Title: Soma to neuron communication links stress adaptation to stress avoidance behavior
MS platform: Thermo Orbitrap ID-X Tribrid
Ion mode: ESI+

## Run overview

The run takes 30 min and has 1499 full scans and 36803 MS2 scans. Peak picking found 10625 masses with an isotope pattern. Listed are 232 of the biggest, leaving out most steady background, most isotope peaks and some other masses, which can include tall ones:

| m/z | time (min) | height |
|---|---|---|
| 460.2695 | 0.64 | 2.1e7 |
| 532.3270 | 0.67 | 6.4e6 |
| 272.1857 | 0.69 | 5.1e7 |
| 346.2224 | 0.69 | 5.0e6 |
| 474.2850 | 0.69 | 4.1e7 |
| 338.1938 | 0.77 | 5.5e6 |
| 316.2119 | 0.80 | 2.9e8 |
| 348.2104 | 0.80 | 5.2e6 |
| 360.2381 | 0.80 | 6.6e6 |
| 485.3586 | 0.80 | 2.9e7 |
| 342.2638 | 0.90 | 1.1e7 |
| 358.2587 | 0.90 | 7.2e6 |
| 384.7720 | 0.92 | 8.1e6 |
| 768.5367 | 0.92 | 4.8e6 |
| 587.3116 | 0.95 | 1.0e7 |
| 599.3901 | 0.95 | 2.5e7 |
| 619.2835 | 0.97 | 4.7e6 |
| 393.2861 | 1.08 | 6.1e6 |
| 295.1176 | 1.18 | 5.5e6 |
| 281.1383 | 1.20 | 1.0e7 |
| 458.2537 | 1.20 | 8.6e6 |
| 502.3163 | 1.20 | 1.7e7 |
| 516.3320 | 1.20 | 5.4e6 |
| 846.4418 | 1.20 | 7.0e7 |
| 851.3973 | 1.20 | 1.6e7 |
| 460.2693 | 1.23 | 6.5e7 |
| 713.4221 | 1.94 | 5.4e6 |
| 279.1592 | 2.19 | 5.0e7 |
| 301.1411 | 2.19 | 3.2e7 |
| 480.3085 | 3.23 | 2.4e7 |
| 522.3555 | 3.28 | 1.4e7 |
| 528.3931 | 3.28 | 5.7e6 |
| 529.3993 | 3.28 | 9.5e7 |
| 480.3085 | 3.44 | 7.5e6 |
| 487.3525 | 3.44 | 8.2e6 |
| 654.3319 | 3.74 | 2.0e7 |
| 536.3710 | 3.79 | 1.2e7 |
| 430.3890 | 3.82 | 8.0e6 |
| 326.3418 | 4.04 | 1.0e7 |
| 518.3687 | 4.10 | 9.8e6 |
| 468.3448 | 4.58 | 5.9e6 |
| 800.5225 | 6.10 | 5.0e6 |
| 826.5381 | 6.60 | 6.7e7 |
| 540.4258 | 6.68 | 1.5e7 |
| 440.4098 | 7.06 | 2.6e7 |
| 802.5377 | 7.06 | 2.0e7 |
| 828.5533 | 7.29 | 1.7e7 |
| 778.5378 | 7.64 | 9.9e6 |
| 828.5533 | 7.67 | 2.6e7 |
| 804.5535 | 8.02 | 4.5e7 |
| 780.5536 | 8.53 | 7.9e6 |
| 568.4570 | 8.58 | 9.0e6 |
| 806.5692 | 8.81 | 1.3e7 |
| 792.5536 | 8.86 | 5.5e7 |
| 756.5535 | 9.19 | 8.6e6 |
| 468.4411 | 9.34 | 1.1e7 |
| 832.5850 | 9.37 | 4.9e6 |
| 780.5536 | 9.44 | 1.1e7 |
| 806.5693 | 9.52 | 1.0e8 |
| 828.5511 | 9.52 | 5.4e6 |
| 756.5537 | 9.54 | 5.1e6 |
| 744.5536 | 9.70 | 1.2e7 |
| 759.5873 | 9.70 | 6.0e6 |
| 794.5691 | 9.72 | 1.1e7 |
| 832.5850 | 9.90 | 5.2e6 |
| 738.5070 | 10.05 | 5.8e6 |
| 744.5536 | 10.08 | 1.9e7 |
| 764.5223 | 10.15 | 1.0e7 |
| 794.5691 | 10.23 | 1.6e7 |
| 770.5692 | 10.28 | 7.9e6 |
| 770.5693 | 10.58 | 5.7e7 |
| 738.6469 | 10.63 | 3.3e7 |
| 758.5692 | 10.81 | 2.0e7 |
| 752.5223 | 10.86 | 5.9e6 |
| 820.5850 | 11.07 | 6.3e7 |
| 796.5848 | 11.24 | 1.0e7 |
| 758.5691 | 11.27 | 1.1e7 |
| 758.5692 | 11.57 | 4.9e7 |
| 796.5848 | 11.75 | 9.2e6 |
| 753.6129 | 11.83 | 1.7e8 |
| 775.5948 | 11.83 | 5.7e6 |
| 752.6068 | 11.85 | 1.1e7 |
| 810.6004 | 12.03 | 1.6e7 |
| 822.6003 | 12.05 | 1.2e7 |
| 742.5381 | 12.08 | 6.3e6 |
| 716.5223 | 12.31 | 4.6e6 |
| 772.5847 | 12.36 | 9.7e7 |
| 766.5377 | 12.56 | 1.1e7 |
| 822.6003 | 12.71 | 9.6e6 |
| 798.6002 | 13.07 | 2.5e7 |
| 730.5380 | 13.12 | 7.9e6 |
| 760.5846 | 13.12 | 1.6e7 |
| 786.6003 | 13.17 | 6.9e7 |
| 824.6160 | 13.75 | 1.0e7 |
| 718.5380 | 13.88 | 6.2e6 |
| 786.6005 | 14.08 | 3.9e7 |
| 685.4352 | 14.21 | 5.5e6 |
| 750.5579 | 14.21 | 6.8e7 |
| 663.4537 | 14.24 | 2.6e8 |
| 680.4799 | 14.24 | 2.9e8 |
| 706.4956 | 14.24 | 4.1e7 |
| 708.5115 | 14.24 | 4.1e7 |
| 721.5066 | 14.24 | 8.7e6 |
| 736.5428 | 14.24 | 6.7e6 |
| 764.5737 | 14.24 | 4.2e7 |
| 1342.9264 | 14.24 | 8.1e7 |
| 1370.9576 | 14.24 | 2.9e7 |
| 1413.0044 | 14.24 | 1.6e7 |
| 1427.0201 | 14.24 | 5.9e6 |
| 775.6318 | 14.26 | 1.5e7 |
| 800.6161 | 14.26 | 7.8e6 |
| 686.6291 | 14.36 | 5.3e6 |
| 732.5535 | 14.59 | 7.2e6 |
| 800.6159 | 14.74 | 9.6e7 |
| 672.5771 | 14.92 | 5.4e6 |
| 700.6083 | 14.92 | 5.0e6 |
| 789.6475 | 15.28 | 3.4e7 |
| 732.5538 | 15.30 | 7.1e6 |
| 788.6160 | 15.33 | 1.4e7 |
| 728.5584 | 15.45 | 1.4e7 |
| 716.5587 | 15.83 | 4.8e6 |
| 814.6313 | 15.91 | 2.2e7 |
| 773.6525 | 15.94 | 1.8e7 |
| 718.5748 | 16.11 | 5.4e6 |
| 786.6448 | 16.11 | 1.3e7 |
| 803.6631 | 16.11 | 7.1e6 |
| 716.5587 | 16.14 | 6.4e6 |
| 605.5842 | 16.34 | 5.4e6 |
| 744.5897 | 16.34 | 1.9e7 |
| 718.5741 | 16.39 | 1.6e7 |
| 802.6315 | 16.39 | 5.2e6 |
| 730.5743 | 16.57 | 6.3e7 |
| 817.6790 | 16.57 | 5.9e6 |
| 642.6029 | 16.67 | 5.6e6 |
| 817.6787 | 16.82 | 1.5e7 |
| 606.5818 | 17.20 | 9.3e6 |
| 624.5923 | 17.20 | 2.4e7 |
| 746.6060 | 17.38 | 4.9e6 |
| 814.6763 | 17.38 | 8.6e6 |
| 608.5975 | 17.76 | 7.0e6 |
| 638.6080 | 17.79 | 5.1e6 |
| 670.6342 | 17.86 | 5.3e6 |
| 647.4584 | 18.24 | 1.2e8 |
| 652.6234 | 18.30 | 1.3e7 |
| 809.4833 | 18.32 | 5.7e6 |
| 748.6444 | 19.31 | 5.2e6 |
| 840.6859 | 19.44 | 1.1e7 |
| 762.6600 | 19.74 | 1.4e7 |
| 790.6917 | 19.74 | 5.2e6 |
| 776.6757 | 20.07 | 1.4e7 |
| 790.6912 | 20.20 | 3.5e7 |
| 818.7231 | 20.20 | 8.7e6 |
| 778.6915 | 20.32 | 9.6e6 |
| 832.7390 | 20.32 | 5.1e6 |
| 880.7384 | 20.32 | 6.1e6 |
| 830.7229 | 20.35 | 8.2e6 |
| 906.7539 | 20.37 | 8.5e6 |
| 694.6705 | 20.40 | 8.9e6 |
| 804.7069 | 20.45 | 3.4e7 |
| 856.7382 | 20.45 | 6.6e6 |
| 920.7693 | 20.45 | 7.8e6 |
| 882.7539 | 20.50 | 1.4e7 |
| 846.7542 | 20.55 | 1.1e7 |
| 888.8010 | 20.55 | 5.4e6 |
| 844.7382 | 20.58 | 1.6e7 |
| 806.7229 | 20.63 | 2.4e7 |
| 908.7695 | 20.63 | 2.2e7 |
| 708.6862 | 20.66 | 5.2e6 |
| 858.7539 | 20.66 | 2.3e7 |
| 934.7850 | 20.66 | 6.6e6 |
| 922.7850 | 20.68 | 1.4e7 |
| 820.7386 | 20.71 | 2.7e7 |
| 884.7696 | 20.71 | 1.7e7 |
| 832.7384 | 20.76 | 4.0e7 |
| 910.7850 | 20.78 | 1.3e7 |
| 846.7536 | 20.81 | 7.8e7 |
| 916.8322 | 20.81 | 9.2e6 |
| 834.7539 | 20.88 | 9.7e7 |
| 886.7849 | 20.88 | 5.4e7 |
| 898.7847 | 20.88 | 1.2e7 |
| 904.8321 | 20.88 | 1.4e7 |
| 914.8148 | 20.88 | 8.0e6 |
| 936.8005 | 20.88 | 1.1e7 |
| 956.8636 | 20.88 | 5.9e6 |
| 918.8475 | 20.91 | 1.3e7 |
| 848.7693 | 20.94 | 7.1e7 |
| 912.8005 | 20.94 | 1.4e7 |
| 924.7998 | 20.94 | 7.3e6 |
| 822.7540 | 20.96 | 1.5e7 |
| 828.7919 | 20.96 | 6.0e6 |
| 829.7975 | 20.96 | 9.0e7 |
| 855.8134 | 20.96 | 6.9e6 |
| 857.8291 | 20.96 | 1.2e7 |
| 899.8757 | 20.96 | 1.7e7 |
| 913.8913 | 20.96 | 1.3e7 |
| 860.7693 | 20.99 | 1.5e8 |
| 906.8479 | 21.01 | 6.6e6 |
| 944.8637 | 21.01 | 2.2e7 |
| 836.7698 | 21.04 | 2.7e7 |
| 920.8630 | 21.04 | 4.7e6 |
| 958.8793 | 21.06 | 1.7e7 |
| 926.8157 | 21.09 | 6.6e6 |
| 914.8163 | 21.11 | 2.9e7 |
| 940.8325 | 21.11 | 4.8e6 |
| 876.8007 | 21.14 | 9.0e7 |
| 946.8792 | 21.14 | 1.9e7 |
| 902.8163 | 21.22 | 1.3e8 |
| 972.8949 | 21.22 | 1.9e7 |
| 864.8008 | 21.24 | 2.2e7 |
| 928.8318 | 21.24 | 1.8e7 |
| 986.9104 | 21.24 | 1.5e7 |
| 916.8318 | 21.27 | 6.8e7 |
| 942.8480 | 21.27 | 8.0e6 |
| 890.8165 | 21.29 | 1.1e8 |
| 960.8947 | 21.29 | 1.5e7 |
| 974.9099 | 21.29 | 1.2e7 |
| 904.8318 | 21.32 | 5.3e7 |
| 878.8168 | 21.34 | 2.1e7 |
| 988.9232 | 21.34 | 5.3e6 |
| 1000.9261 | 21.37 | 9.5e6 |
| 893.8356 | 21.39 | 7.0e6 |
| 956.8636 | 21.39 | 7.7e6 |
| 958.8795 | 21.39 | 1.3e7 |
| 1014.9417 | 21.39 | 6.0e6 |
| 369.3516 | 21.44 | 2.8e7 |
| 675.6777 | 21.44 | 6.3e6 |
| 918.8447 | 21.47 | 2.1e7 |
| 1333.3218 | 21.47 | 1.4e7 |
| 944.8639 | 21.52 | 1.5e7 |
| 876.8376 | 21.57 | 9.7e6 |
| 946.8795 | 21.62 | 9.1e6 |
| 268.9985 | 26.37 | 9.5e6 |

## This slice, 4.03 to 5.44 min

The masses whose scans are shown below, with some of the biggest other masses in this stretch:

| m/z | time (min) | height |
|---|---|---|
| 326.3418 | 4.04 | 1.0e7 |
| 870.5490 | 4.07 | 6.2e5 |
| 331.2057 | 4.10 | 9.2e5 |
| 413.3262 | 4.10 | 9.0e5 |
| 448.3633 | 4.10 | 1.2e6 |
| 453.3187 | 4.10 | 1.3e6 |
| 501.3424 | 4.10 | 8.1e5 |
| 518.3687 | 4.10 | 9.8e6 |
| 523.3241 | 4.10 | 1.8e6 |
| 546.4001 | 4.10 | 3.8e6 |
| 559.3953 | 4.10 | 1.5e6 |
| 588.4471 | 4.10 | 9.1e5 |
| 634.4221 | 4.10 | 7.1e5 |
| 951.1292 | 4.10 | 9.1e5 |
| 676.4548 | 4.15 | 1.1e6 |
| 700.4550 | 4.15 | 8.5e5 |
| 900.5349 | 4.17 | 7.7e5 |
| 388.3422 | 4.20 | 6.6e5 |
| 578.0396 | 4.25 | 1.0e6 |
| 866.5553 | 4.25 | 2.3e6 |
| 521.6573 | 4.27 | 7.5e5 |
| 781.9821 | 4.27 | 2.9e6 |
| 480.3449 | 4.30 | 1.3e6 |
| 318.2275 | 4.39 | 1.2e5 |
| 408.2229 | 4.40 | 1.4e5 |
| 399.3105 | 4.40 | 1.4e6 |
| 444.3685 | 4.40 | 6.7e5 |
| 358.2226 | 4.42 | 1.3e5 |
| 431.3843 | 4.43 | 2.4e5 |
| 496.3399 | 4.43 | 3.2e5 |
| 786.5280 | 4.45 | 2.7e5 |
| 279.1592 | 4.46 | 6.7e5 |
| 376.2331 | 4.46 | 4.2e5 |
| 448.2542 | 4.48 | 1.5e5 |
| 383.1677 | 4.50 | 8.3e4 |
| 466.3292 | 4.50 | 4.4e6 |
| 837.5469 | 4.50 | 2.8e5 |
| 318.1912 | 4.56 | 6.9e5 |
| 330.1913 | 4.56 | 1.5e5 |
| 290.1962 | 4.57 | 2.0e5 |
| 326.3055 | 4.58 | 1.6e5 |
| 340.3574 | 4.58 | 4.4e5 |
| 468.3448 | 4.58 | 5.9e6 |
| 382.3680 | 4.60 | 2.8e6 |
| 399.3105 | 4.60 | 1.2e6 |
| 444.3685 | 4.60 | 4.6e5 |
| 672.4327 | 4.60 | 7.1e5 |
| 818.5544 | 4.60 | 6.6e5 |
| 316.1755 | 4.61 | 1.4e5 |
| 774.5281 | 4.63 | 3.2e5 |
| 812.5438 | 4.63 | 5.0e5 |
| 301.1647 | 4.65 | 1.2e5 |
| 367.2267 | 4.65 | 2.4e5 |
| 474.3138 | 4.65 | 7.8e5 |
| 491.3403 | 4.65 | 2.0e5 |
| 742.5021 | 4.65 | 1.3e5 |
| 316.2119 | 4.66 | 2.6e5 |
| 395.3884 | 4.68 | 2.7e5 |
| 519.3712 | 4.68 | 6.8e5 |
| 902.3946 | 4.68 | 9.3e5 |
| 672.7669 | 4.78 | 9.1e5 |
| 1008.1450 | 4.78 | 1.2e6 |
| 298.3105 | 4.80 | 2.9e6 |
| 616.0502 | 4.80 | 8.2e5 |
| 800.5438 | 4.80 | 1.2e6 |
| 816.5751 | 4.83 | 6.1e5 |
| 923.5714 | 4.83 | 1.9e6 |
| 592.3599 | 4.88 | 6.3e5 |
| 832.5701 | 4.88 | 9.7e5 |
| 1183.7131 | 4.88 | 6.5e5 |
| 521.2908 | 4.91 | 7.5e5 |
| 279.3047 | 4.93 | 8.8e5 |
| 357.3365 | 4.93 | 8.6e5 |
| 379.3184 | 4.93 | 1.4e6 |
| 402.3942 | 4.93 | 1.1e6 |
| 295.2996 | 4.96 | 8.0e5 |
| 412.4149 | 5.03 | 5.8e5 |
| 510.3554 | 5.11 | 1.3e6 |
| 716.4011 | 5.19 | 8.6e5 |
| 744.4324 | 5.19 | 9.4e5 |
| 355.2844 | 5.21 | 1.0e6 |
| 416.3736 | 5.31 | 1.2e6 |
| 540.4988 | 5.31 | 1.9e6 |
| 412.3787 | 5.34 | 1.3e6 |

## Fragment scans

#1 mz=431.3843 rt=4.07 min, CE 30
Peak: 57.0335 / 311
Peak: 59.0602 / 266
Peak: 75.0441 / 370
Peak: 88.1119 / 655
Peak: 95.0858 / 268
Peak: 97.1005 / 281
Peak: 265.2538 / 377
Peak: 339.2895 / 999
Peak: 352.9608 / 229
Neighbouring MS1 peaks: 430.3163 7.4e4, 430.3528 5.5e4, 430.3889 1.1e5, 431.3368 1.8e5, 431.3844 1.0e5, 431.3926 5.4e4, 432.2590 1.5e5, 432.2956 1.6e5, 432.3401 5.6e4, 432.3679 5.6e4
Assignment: Small ions: 95.0858 C7H11+, 88.1119 C5H14N+, 75.0441 C3H7O2+, 59.0602 C2H7N2+, 57.0335 C3H5O+. No confident formula. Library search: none. The spectrum may be mixed.

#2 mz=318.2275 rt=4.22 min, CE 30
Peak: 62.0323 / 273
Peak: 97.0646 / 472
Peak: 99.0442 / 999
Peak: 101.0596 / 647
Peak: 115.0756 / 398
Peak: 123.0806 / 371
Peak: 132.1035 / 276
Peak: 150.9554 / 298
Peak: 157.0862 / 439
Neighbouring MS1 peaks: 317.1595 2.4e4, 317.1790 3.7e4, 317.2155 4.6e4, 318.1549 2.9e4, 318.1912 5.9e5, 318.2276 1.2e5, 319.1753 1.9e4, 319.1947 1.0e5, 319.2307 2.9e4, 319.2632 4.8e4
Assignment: Tentative composition C16H32NO5+. Estimated probability 0.83. The spectrum may be mixed.
Peak formulas, by exact mass: m/z 157.0862 C8H13O3+ (C8H19NO2 lost); m/z 123.0806 C8H11O+; m/z 115.0756 C6H11O2+; m/z 101.0596 C5H9O2+; m/z 99.0442 C5H7O2+; m/z 97.0646 C6H9O+

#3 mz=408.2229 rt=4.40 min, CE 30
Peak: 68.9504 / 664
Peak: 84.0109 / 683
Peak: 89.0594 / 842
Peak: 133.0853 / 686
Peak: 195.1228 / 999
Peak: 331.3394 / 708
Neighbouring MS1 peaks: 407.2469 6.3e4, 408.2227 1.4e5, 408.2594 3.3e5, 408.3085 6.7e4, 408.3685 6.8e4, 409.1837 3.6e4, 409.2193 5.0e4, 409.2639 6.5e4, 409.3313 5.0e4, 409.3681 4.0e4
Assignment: Tentative composition C18H34NO9+. This spectrum alone may not be enough to confirm it. Estimated probability 0.68. The spectrum may be mixed.
Peak formulas, by exact mass: m/z 195.1228 C8H19O5+; m/z 133.0853 C6H13O3+; m/z 89.0594 C4H9O2+

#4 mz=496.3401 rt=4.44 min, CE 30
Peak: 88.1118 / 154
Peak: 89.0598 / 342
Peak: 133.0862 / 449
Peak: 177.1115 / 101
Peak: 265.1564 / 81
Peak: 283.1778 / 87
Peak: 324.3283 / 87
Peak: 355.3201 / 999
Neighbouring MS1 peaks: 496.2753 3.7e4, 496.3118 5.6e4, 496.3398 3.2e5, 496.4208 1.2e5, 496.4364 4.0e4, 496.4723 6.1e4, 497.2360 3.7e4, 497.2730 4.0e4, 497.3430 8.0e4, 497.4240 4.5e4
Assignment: The ion is C24H51NO7P+. Estimated probability 1.00. Likely class: Glycerophospholipids.
Peak formulas, by exact mass: m/z 355.3201 C22H43O3+ (C2H8NO4P lost); m/z 265.1564 C12H26O4P+; m/z 88.1118 C5H14N+

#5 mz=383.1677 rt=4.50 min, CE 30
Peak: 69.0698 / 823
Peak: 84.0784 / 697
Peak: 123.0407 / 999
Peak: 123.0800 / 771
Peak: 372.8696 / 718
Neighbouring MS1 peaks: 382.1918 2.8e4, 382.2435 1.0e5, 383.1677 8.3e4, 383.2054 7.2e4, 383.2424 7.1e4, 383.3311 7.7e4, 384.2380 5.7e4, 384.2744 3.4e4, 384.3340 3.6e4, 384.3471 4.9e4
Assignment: The ion is C17H28NaO8+. Another ion of the same compound would help confirm this. Estimated probability 0.93.
Peak formulas, by exact mass: m/z 123.0800 C8H11O+; m/z 123.0407 C5H8NaO2+; m/z 69.0698 C5H9+

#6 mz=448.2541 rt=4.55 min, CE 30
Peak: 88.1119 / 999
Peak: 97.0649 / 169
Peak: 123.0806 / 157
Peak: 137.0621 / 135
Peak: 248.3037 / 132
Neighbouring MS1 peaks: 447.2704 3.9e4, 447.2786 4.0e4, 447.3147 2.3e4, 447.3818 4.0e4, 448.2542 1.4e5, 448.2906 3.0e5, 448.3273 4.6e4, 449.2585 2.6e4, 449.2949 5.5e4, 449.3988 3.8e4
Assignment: Small ions: 123.0806 C8H11O+, 97.0649 C6H9O+, 88.1119 C5H14N+. No confident formula. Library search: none. The spectrum may be mixed.

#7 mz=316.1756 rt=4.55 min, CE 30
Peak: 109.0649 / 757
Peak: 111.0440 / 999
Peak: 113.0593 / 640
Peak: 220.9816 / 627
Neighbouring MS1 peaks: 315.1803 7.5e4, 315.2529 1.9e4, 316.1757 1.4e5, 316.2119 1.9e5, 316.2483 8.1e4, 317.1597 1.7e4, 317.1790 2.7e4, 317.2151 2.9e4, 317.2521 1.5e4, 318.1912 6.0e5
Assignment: Tentative composition C15H26NO6+. Estimated probability 0.87. The spectrum may be mixed.
Peak formulas, by exact mass: m/z 113.0593 C6H9O2+; m/z 111.0440 C6H7O2+; m/z 109.0649 C7H9O+

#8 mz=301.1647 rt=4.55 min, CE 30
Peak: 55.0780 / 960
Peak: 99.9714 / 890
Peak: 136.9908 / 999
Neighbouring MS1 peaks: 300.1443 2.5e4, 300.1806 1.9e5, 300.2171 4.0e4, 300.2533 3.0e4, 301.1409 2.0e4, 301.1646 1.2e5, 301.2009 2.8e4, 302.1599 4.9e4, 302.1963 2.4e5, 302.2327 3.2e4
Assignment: Tentative composition C15H25O6+. Another ion of the same compound would help confirm this. Much of the strong signal is not assigned to this ion.

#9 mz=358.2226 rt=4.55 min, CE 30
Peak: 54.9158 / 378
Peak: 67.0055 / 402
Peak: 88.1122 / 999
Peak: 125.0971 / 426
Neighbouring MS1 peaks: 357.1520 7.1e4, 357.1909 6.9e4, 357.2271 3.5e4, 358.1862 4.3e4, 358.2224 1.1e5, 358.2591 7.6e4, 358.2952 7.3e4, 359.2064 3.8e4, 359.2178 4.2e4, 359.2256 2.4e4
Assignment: Tentative composition C18H32NO6+. A better scan would help confirm this. Estimated probability 0.80. The spectrum may be mixed.
Peak formulas, by exact mass: m/z 88.1122 C5H14N+; m/z 67.0055 C3HNO+•

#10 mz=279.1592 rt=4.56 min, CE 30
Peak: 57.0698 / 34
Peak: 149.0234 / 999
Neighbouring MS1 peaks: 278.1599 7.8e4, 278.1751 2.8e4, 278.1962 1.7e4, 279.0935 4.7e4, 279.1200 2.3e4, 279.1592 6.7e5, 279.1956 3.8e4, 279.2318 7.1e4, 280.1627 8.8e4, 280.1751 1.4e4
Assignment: [M+H]+ of C16H22O4; a weak lead is Dibutyl phthalate, CCCCOC(=O)c1ccccc1C(=O)OCCCC or something close to it. Estimated probability 0.55. Likely class: Benzene and substituted derivatives.
Peak formulas, by exact mass: m/z 149.0234 C8H5O3+ (C8H18O lost)

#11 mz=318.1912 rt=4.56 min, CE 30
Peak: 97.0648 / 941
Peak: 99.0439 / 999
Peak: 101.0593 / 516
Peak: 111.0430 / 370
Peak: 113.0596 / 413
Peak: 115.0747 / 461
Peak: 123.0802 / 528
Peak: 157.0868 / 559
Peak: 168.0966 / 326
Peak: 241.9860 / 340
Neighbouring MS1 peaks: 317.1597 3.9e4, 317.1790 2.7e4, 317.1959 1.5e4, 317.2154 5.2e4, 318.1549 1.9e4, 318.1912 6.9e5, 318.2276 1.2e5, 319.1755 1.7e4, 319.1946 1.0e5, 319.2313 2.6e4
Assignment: Tentative composition C15H28NO6+. Estimated probability 0.87.
Peak formulas, by exact mass: m/z 123.0802 C8H11O+ (C7H17NO5 lost); m/z 115.0747 C6H11O2+; m/z 113.0596 C6H9O2+; m/z 111.0430 C6H7O2+; m/z 101.0593 C5H9O2+; m/z 99.0439 C5H7O2+; m/z 97.0648 C6H9O+

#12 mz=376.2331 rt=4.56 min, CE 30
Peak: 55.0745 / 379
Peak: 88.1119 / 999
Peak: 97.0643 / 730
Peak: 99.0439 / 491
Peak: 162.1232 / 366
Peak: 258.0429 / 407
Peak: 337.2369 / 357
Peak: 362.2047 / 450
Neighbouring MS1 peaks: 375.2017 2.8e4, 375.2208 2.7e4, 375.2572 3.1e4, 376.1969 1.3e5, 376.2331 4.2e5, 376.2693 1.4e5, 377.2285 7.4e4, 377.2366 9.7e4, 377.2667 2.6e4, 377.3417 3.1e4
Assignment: Tentative composition C18H34NO7+. A better scan would help confirm this. Estimated probability 0.88.
Peak formulas, by exact mass: m/z 99.0439 C5H7O2+; m/z 97.0643 C6H9O+; m/z 88.1119 C5H14N+

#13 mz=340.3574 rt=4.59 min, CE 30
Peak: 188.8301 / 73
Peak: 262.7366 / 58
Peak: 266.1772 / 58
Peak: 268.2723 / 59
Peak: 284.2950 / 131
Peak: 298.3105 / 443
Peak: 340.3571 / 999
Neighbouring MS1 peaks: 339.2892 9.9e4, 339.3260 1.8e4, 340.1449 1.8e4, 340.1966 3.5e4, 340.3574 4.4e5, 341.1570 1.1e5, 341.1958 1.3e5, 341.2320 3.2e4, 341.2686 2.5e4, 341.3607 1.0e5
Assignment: The ion is C22H46NO+. Estimated probability 0.93.
Peak formulas, by exact mass: m/z 340.3571 precursor; m/z 298.3105 C19H40NO+ (C3H6 lost); m/z 284.2950 C18H38NO+ (C4H8 lost)

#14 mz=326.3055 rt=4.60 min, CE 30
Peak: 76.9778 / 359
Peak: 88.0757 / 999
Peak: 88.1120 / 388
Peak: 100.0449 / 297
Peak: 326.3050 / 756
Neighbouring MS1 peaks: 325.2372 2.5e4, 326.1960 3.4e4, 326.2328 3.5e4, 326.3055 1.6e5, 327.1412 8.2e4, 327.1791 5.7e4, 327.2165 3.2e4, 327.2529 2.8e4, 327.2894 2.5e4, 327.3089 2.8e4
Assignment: The ion is C20H40NO2+. Estimated probability 0.99.
Peak formulas, by exact mass: m/z 326.3050 precursor; m/z 88.1120 C5H14N+; m/z 88.0757 C4H10NO+

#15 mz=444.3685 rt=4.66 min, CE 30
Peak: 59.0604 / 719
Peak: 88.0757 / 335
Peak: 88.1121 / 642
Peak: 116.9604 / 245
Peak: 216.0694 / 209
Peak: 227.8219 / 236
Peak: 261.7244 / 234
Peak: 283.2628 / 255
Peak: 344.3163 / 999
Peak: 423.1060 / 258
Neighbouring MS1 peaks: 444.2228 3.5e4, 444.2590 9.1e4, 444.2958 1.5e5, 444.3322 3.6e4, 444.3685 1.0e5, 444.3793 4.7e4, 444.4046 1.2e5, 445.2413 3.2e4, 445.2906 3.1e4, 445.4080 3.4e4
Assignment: Small ions: 88.1121 C5H14N+, 88.0757 C4H10NO+, 59.0604 C2H7N2+. No confident formula. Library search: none. The spectrum may be mixed.

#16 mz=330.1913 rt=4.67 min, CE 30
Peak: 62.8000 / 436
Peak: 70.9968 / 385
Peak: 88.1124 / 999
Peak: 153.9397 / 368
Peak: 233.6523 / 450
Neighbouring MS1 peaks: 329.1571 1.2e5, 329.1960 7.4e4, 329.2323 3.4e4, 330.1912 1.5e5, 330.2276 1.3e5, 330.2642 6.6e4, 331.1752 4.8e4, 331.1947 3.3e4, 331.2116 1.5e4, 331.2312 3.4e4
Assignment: Tentative composition C16H28NO6+. A better scan would help confirm this. Much of the strong signal is not assigned to this ion. The spectrum may be mixed.

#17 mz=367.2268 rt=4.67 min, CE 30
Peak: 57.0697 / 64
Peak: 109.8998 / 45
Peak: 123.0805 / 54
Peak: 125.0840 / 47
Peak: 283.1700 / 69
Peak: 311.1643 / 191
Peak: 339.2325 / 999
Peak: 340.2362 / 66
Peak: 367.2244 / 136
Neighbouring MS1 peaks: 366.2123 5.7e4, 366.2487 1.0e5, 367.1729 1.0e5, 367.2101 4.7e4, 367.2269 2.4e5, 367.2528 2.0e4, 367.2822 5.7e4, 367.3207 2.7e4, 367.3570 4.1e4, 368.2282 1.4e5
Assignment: The ion is C24H31O3+. The spectrum may be mixed.

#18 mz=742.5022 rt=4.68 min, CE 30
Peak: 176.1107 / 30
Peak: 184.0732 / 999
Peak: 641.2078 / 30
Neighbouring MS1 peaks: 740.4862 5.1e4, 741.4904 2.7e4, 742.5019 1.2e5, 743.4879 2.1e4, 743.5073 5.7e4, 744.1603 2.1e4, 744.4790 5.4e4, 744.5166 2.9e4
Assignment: Probably PC 32:4;O, C40H72NO9P, as [M+H]+. Estimated probability 0.70.
Peak formulas, by exact mass: m/z 184.0732 C5H15NO4P+

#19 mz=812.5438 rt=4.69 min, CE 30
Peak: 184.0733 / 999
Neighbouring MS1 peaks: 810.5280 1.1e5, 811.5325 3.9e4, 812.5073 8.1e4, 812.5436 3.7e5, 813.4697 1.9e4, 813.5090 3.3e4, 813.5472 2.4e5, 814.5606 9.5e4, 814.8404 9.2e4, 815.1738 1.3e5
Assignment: Tentative composition C44H79NO10P+. Estimated probability 0.70. Likely class: Glycerophospholipids.
Peak formulas, by exact mass: m/z 184.0733 C5H15NO4P+

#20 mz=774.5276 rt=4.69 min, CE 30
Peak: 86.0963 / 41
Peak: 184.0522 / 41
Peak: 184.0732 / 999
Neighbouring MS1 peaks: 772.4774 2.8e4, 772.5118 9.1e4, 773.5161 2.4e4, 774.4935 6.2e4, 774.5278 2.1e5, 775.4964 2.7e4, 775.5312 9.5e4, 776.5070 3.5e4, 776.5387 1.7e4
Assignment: Tentatively the lipid PS 35:2 (C41H76NO10P, [M+H]+). Estimated probability 0.59.
Peak formulas, by exact mass: m/z 184.0732 C5H15NO4P+; m/z 86.0963 C5H12N+

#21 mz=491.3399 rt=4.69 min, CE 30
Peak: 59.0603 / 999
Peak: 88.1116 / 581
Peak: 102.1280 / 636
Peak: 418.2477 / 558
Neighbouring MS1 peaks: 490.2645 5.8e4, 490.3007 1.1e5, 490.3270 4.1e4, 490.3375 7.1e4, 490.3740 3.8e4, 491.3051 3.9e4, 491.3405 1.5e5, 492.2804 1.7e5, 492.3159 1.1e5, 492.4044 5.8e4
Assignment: Tentative composition C28H48N2O3P+. Another ion of the same compound would help confirm this. Estimated probability 0.71.
Peak formulas, by exact mass: m/z 102.1280 C6H16N+; m/z 88.1116 C5H14N+; m/z 59.0603 C2H7N2+

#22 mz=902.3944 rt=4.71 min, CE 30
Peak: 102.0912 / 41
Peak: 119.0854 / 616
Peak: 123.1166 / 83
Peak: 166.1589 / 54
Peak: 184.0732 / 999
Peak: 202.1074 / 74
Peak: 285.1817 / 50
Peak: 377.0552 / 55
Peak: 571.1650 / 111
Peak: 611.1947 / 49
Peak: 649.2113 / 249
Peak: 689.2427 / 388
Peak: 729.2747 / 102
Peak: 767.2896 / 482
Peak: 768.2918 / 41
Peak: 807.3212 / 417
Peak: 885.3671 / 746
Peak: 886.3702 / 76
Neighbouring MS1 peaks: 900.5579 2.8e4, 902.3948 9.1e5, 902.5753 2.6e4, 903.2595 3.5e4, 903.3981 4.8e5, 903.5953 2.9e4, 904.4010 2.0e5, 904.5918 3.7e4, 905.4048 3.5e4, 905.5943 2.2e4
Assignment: Neutral losses: NH3 to 885.3671. Small ions: 166.1589 C11H20N+, 123.1166 C9H15+, 119.0854 C9H11+. No confident formula. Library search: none.

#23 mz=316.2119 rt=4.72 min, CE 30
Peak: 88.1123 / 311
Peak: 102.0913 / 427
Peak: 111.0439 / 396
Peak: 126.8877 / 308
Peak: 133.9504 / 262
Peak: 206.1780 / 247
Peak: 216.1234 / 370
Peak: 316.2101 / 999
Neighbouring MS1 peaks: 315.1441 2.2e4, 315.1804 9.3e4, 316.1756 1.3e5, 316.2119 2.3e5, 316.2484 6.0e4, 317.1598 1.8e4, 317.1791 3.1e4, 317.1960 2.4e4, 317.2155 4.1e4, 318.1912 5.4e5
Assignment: The ion is C16H30NO5+. A better scan would help confirm this. Estimated probability 0.94. The spectrum may be mixed.
Peak formulas, by exact mass: m/z 316.2101 precursor; m/z 216.1234 C10H18NO4+ (C6H12O lost); m/z 111.0439 C6H7O2+; m/z 102.0913 C5H12NO+; m/z 88.1123 C5H14N+

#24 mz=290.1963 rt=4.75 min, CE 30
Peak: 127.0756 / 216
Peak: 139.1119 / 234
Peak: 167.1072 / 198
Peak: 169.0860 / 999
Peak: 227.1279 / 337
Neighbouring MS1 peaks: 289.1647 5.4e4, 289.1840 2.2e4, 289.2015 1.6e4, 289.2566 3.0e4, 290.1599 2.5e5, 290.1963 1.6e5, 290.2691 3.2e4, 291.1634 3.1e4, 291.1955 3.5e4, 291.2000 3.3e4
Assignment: Tentative composition C14H28NO5+. A better scan would help confirm this. Much of the strong signal is not assigned to this ion. The spectrum may be mixed.

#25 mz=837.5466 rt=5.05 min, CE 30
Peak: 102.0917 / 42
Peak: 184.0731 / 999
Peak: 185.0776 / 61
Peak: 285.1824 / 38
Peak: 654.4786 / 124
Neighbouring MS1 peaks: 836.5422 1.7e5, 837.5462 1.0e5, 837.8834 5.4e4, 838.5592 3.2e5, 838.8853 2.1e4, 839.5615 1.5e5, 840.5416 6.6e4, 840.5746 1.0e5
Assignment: [M+H]+ of C46H78NO10P; a weak lead is CCCc1oc(CCCCCCCCC(=O)OCC(COP(=O)([O-])OCC[N+](C)(C)C)OC(=O)CCCC=CCC=CCC=CCC=CCCCCCO)c(C)c1C or something close to it. Estimated probability 0.51. Likely class: Glycerophospholipids. The selected precursor is its M+1 isotope peak.

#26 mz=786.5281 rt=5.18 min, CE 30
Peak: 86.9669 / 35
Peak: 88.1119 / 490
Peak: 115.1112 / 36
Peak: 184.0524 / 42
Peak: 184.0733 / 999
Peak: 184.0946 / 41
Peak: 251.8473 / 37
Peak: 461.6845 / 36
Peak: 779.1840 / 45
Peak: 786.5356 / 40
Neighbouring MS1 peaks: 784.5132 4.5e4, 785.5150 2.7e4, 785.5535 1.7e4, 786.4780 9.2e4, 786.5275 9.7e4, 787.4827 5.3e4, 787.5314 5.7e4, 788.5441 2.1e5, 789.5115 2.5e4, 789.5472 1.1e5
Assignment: Tentative composition C42H77NO10P+. Estimated probability 0.65.
Peak formulas, by exact mass: m/z 786.5356 precursor; m/z 184.0733 C5H15NO4P+; m/z 88.1119 C5H14N+

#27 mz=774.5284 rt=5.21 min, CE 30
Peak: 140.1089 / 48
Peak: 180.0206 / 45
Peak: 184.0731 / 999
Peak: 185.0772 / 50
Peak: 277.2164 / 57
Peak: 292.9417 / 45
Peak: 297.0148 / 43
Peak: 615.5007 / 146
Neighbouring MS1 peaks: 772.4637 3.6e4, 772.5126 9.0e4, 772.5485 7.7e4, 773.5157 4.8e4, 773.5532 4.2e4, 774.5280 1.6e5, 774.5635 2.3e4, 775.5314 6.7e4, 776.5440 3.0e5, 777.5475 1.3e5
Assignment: Tentatively the lipid PS 35:2 (C41H76NO10P, [M+H]+). Estimated probability 0.60.
Peak formulas, by exact mass: m/z 297.0148 C12H10O7P+; m/z 277.2164 C18H29O2+; m/z 184.0731 C5H15NO4P+

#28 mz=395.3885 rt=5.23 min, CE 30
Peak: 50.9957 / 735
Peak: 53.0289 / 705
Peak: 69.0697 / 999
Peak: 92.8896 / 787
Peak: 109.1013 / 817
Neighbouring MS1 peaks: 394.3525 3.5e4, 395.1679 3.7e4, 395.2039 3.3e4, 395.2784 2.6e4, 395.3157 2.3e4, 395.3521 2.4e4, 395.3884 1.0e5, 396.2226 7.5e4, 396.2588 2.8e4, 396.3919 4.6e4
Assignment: The ion is C26H51O2+. A better scan would help confirm this. Much of the strong signal is not assigned to this ion. The spectrum may be mixed.

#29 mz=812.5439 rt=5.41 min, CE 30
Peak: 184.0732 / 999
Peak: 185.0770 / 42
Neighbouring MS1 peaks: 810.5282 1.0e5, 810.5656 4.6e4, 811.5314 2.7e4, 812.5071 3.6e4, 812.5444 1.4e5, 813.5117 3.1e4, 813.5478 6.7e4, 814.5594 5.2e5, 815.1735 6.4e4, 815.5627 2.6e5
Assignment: Tentative composition C44H79NO10P+. Estimated probability 0.70. Likely class: Glycerophospholipids.
Peak formulas, by exact mass: m/z 184.0732 C5H15NO4P+

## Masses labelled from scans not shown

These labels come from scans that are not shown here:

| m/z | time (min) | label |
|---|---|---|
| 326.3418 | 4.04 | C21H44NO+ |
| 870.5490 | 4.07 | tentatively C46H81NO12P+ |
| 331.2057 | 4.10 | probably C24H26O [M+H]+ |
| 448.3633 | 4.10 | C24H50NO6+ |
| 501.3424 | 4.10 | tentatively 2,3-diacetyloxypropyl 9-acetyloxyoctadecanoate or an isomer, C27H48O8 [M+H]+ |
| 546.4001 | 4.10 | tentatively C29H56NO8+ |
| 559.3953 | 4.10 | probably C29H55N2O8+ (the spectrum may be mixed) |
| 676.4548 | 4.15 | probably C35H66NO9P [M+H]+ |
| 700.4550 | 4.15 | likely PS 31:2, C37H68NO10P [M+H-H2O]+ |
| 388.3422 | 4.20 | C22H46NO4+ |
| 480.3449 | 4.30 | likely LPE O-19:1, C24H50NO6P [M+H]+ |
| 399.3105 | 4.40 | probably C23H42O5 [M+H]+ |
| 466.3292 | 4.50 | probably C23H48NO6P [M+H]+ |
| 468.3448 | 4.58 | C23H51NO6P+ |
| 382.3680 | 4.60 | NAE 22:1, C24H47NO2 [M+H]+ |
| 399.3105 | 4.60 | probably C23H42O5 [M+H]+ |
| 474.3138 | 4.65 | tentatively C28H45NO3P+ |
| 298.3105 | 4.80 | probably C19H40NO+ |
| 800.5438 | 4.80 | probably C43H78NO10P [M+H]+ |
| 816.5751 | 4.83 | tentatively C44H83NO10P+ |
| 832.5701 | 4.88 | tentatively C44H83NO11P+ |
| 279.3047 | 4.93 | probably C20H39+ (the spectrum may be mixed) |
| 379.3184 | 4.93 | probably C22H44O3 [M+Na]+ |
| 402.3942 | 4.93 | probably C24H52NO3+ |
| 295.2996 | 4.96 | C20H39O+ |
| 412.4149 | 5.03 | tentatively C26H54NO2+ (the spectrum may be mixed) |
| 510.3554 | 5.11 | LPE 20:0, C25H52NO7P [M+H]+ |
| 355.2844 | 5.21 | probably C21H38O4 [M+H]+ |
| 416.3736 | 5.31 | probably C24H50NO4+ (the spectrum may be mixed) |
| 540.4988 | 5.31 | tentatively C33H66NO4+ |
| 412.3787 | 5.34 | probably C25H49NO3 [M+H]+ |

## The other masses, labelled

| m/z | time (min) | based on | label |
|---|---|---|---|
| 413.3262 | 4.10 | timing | probably [M+H-H2O]+ of the molecule that gives 448.3633 (C24H46O6) |
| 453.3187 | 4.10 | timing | probably [M+Na]+ of the molecule that gives 448.3633 (C24H46O6) |
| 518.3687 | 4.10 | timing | probably [M+NH4]+ of the molecule that gives 501.3424 (C27H48O8) |
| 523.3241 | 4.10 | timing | probably [M+Na]+ of the molecule that gives 501.3424 (C27H48O8) |
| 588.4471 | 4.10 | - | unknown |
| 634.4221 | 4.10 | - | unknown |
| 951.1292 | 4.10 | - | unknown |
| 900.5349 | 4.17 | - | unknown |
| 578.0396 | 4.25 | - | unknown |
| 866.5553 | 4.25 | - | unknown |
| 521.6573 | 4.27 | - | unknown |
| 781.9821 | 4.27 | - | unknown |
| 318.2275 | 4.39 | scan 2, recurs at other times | tentatively C16H32NO5+ (the spectrum may be mixed) (perhaps background, or a peak's tail) |
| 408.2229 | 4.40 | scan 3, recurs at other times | tentatively C18H34NO9+ (the spectrum may be mixed) (perhaps background, or a peak's tail) |
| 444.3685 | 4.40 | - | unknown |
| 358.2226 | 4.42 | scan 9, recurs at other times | tentatively C18H32NO6+ (the spectrum may be mixed) (perhaps background, or a peak's tail) |
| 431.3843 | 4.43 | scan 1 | unknown |
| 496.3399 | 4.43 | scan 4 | C24H51NO7P+ |
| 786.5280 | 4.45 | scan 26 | tentatively C42H77NO10P+ |
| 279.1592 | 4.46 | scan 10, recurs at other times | tentatively Dibutyl phthalate or an isomer, C16H22O4 [M+H]+, usually a lab contaminant (perhaps background, or a peak's tail) |
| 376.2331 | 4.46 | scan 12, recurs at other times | tentatively C18H34NO7+ (perhaps background, or a peak's tail) |
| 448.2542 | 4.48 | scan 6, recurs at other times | unknown (perhaps background, or a peak's tail) |
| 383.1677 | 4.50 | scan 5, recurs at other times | probably C17H28NaO8+ (perhaps background, or a peak's tail) |
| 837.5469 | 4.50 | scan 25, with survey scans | probably an isotope peak of 836.5435 |
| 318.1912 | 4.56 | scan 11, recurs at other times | tentatively C15H28NO6+ (perhaps background, or a peak's tail) |
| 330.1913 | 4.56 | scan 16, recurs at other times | tentatively C16H28NO6+ (the spectrum may be mixed) (perhaps background, or a peak's tail) |
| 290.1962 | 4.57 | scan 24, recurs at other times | tentatively C14H28NO5+ (the spectrum may be mixed) (perhaps background, or a peak's tail) |
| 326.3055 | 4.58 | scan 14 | C20H40NO2+ |
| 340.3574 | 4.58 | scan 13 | C22H46NO+ |
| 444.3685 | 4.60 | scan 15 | unknown |
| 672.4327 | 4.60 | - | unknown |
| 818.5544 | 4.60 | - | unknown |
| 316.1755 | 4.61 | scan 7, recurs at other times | tentatively C15H26NO6+ (the spectrum may be mixed) (perhaps background, or a peak's tail) |
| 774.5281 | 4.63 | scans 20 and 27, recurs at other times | tentatively PS 35:2, C41H76NO10P [M+H]+ (perhaps background, or a peak's tail) |
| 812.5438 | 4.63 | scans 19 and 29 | tentatively C44H79NO10P+ |
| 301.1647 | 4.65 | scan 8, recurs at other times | tentatively C15H25O6+ (the spectrum may be mixed) (perhaps background, or a peak's tail) |
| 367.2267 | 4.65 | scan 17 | probably C24H31O3+ (the spectrum may be mixed) |
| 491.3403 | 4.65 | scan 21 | tentatively C28H48N2O3P+ |
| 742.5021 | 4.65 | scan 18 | likely PC 32:4;O, C40H72NO9P [M+H]+ |
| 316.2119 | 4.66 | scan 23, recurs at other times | probably C16H30NO5+ (the spectrum may be mixed) (perhaps background, or a peak's tail) |
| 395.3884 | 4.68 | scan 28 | probably C26H51O2+ (the spectrum may be mixed) |
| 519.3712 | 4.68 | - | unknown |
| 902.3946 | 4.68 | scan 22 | unknown |
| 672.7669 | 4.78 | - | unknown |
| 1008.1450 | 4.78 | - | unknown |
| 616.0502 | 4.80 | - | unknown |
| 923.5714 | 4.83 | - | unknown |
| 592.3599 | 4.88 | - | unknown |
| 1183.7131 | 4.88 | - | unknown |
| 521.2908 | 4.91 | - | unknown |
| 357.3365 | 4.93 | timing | probably [M+H]+ of the molecule that gives 379.3184 (C22H44O3) |
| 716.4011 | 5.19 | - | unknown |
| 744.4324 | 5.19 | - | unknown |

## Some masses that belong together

- At 4.10 min, 3 masses probably come from one molecule, tentatively 2,3-diacetyloxypropyl 9-acetyloxyoctadecanoate or an isomer (C27H48O8): 501.3424 [M+H]+, 523.3241 [M+Na]+ and 518.3687 [M+NH4]+.
- At 4.10 min, 3 masses probably come from one molecule, C24H46O6: 448.3633 [M+NH4]+, 453.3187 [M+Na]+ and 413.3262 [M+H-H2O]+.
- At 4.93 min, 2 masses probably come from one molecule, C22H44O3: 379.3184 [M+Na]+ and 357.3365 [M+H]+.